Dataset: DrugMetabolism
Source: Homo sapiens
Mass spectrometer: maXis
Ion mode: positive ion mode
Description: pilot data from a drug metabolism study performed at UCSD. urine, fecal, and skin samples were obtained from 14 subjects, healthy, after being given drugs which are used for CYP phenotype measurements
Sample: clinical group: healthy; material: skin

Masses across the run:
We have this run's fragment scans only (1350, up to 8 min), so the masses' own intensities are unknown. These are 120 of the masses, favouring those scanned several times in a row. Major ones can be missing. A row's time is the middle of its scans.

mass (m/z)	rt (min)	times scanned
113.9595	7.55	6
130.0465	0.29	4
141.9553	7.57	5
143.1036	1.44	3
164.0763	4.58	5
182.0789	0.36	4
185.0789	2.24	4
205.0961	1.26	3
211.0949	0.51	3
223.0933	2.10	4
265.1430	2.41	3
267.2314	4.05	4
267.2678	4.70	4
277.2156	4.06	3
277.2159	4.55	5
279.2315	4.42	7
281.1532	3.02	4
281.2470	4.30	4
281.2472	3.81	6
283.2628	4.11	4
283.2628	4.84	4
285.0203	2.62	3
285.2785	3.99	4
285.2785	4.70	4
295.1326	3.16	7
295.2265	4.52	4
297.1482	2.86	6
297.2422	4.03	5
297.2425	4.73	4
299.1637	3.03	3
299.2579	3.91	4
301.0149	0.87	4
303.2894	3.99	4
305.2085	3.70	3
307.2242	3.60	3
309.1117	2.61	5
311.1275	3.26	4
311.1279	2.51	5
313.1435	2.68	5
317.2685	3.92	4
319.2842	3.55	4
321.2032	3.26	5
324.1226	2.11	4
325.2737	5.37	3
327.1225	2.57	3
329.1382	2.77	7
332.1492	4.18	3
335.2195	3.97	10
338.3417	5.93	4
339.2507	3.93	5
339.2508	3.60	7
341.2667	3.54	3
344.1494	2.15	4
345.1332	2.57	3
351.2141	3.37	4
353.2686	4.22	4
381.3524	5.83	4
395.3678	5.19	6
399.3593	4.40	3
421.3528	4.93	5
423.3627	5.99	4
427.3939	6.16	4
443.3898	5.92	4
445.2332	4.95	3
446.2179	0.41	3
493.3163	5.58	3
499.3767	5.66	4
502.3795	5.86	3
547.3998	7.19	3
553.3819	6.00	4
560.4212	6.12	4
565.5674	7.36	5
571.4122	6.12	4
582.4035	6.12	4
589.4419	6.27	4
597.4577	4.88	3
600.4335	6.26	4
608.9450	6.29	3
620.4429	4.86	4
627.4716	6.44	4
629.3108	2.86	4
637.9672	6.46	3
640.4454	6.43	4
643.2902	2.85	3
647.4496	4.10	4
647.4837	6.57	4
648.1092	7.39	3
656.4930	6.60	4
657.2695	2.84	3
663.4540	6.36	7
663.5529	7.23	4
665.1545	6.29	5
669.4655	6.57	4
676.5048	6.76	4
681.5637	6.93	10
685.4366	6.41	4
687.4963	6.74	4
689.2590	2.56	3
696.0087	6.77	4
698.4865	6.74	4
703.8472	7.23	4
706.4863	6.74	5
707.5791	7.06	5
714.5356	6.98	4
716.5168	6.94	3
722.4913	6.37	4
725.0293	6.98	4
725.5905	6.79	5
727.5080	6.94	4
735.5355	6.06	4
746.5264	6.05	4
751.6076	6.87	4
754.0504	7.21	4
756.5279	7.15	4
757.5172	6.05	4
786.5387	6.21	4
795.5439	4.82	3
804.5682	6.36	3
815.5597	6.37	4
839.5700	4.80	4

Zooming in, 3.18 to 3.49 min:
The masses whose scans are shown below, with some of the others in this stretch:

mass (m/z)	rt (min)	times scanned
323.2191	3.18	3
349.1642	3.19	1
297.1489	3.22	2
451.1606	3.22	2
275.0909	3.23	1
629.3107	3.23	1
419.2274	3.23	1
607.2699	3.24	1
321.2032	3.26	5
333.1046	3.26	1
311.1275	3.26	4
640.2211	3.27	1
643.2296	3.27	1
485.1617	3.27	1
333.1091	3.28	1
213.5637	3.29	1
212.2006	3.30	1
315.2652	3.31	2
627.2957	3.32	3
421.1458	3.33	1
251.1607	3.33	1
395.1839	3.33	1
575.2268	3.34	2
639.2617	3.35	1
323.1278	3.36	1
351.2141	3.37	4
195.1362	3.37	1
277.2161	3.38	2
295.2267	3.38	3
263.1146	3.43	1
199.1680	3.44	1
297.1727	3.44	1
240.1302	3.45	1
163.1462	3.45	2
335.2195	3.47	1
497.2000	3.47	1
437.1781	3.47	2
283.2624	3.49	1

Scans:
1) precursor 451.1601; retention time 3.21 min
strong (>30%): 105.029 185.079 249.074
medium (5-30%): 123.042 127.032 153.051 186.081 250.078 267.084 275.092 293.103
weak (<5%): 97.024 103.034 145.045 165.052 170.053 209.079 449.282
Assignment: C22H27O10+; most likely C22H26O10 as [M+H]+. No structure assigned.
Structure candidates for C22H26O10 [M+H]+, most likely first:
O=C(OCC1OC(OCC(O)C(O)c2ccc(O)cc2)C(O)C(O)C1O)c1ccccc1, p=10%
other, p=90%
Peak formulas, by exact mass:
185.079 C9H13O4+
209.079 C11H13O4+
249.074 C13H13O5+
267.084 C13H15O6+
275.092 C15H15O5+
293.103 C15H17O6+

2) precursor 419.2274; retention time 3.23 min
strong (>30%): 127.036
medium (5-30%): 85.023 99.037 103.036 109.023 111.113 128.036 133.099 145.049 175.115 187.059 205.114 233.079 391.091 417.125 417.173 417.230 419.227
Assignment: Ion formula probably C20H35O9+. A better scan would help confirm this. Much of the strong signal is not assigned to this ion.

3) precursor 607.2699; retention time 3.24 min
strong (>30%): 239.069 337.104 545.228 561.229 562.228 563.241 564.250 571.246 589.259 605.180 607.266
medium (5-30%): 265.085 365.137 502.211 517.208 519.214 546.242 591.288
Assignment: Ion formula probably C31H43O12+. A better scan would help confirm this.
Peak formulas, by exact mass:
239.069 C15H11O3+
265.085 C17H13O3+
517.208 C27H33O10+
561.229 C29H37O11+
563.241 C29H39O11+
571.246 C31H39O10+
589.259 C31H41O11+
607.266 C31H43O12+ (precursor)

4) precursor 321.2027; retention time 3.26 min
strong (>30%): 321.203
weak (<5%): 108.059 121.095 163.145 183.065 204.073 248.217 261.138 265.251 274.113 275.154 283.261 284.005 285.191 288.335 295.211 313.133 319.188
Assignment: No formula scored well. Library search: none.

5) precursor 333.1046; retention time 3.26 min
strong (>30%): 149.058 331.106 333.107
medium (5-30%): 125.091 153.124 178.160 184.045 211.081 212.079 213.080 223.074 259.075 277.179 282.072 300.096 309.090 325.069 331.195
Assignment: No formula scored well. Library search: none.

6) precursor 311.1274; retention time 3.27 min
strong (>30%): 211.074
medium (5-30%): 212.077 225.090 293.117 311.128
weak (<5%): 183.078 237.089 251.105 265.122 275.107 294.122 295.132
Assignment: C19H19O4+; most likely C19H18O4 as [M+H]+. No structure assigned.
Structure candidates for C19H18O4 [M+H]+, most likely first:
O=C1CCc2ccc(O)c(c2)-c2cc(ccc2O)CCC(=O)C1 (in silico), p=7%
O=C1C=CC(O)Cc2ccc(O)c(c2)-c2cc(ccc2O)CC1, p=6%
other, p=87%
Peak formulas, by exact mass:
211.074 C14H11O2+
225.090 C15H13O2+
293.117 C19H17O3+
311.128 C19H19O4+ (precursor)

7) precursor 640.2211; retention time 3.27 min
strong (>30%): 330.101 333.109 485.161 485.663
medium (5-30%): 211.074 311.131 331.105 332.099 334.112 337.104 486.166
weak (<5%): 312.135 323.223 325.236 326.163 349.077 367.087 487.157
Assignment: Candidate ion formulas, none certain: C29H38NO15+ 0.18. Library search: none.

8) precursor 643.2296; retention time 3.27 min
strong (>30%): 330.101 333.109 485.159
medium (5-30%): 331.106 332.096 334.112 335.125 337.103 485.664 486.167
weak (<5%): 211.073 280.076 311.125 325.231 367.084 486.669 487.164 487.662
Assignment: Elutes with scan 6, and the two masses fit one molecule, C19H18O4, as [M+H]+ there and [2M+Na]+ here. Going by this scan only: No formula scored well. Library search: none.

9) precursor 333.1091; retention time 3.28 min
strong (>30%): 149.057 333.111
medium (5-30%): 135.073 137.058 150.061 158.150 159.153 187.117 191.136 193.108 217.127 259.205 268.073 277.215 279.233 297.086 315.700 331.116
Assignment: Appears at about the same time as scan 6, and together they fit one molecule, C19H18O4, as [M+H]+ there and [M+Na]+ here. The ion is then C19H18NaO4+.

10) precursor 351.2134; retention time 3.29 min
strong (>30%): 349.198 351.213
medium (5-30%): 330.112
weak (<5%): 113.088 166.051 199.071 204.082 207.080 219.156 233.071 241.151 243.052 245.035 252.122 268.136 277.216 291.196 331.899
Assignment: Ion formula probably C18H32NaO5+. A better scan would help confirm this.

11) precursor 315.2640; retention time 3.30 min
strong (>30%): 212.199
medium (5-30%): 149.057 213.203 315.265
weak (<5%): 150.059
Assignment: [M+H]+ of C17H34N2O3; best candidate, uncertain: 2-[3-(decanoylamino)propyl-dimethylazaniumyl]acetate, CCCCCCCCCC(=O)NCCC[N+](C)(C)CC(=O)[O-].
Structure candidates for C17H34N2O3 [M+H]+, most likely first:
2-[3-(decanoylamino)propyl-dimethylazaniumyl]acetate, CCCCCCCCCC(=O)NCCC[N+](C)(C)CC(=O)[O-], p=53%
other, p=47%
Peak formulas, by exact mass:
212.199 C13H26NO+
315.265 C17H35N2O3+ (precursor)

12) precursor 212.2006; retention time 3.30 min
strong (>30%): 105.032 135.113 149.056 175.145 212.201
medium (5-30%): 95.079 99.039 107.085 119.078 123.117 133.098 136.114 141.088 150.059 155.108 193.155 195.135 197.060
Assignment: Small ions: 123.117 C9H15+. No formula scored well. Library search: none.

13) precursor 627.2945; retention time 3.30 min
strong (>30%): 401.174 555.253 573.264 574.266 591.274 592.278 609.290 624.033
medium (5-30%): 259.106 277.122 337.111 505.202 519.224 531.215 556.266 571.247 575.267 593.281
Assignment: Precursor loses 2 H2O to 591.274, 3 H2O to 573.264. No formula scored well. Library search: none.

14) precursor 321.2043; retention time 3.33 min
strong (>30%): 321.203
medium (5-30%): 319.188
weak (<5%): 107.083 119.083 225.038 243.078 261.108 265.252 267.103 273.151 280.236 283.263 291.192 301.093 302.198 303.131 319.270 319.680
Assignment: Ion formula probably C17H30NaO4+. This ion alone may not settle the call.

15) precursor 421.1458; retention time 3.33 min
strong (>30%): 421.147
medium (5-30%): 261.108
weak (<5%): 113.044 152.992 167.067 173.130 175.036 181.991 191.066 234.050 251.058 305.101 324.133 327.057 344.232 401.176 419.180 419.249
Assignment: Ion formula C19H26NaO9+; adduct and structure open. This ion alone may not settle the call.

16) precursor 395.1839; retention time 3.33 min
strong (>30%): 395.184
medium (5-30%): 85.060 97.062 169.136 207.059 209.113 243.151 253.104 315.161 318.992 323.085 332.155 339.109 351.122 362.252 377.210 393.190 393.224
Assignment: Ion formula C22H28NaO5+; adduct and structure open. This ion alone may not settle the call.

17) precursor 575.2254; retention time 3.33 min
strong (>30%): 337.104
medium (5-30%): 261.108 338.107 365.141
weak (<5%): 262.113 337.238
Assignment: Ion formula probably C31H36NaO9+.
Peak formulas, by exact mass:
261.108 C13H18NaO4+

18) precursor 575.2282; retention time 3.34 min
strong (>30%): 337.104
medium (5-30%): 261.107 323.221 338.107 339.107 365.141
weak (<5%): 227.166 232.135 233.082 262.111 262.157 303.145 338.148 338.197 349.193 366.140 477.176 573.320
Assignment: Ion formula probably C31H36NaO9+.
Peak formulas, by exact mass:
261.107 C13H18NaO4+

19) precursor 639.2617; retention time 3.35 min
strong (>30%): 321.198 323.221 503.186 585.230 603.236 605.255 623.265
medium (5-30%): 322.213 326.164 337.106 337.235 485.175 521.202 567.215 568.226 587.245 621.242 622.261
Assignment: Precursor loses 2 H2O to 603.236, 3 H2O to 585.230. No formula scored well. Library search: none.

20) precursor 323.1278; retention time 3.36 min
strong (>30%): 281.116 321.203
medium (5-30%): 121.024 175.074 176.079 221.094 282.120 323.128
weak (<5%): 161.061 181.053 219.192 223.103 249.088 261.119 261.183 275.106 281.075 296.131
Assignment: Ion formula probably C20H19O4+.
Structure candidates for C20H20O5 [M+H-H2O]+, most likely first:
Cc1c(CCC(=O)O)c(=O)oc2c(C)c3oc4c(c3cc12)CCCC4, p=10%
other, p=90%
Peak formulas, by exact mass:
175.074 C11H11O2+
221.094 C16H13O+
249.088 C17H13O2+
281.116 C18H17O3+
323.128 C20H19O4+ (precursor)

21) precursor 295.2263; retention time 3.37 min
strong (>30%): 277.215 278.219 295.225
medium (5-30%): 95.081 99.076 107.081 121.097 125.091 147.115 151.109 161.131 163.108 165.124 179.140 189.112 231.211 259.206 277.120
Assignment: Ion formula C18H31O3+; adduct and structure open.

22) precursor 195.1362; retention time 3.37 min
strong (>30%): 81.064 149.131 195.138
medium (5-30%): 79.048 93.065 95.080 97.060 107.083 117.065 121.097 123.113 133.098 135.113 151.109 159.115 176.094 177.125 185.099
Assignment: Ion formula C12H19O2+; adduct and structure open.

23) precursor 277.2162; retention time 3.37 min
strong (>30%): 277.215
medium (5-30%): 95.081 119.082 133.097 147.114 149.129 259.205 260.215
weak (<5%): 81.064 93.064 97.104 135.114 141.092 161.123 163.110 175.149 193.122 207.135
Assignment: Ion formula probably C18H29O2+.

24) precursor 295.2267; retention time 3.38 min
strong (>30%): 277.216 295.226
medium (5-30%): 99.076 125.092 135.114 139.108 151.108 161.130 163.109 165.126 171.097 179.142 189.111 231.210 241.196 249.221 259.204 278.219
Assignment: C18H31O3+; most likely C18H30O3 as [M+H]+. No structure assigned.
Peak formulas, by exact mass:
161.130 C12H17+
163.109 C11H15O+
165.126 C11H17O+
179.142 C12H19O+
231.210 C17H27+
241.196 C18H25+
249.221 C17H29O+
259.204 C18H27O+
277.216 C18H29O2+
295.226 C18H31O3+ (precursor)

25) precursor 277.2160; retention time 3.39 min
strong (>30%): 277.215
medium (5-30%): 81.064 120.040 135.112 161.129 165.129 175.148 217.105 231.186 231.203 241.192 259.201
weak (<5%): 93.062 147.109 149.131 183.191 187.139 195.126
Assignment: Ion formula probably C18H29O2+.

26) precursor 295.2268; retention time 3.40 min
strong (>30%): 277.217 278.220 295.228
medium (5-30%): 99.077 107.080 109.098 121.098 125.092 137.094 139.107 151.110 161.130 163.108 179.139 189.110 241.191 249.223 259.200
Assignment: C18H31O3+; most likely C18H30O3 as [M+H]+. No structure assigned.
Peak formulas, by exact mass:
137.094 C9H13O+
151.110 C10H15O+
249.223 C17H29O+
277.217 C18H29O2+
295.228 C18H31O3+ (precursor)

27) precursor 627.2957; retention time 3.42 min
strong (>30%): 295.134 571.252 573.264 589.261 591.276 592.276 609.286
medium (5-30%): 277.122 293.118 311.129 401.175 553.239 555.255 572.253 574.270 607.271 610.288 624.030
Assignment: Ion formula probably C38H43O8+.
Peak formulas, by exact mass:
277.122 C19H17O2+
293.118 C19H17O3+
295.134 C19H19O3+
311.129 C19H19O4+
401.175 C26H25O4+
555.255 C38H35O4+
573.264 C38H37O5+
591.276 C38H39O6+
609.286 C38H41O7+

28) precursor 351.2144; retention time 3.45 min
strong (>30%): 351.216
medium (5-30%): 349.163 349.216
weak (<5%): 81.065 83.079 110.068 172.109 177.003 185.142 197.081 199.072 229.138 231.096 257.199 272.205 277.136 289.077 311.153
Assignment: Ion formula probably C20H31O5+. A better scan would help confirm this.

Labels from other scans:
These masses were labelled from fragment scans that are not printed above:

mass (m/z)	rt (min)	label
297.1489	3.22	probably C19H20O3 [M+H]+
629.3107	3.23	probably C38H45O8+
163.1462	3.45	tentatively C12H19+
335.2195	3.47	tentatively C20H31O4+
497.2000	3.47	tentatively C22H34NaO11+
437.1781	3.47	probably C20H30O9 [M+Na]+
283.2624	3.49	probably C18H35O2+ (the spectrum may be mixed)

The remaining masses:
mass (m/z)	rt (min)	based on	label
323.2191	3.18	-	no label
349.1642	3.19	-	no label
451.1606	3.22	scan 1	probably C22H26O10 [M+H]+
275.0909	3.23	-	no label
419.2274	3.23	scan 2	tentatively C20H35O9+ (the spectrum may be mixed)
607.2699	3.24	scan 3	tentatively C31H43O12+
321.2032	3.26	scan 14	tentatively C17H30NaO4+
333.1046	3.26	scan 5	no label
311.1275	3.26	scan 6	probably C19H18O4 [M+H]+
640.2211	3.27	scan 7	no label
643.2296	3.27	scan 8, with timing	probably [2M+Na]+ of the molecule that gives 311.1275 (C19H18O4)
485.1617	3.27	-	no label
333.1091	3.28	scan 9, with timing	probably [M+Na]+ of the molecule that gives 311.1275 (C19H18O4)
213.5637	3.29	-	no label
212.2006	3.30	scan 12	no label
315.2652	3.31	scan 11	tentatively 2-[3-(decanoylamino)propyl-dimethylazaniumyl]acetate, C17H34N2O3 [M+H]+, usually a lab contaminant
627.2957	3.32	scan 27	tentatively C38H43O8+
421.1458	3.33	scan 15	probably C19H26NaO9+
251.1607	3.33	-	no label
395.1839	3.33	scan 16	probably C22H28NaO5+
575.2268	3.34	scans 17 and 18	tentatively C31H36NaO9+
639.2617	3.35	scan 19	no label
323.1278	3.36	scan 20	tentatively C20H19O4+
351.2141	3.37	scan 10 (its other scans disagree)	tentatively C18H32NaO5+
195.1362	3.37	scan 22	probably C12H19O2+
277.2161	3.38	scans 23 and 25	tentatively C18H29O2+
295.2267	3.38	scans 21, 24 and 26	probably C18H30O3 [M+H]+
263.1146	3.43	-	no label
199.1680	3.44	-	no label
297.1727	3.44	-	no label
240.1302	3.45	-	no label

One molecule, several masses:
- At 3.26 min, 3 masses probably come from one molecule, C19H18O4: 311.1275 [M+H]+, 333.1091 [M+Na]+ and 643.2296 [2M+Na]+.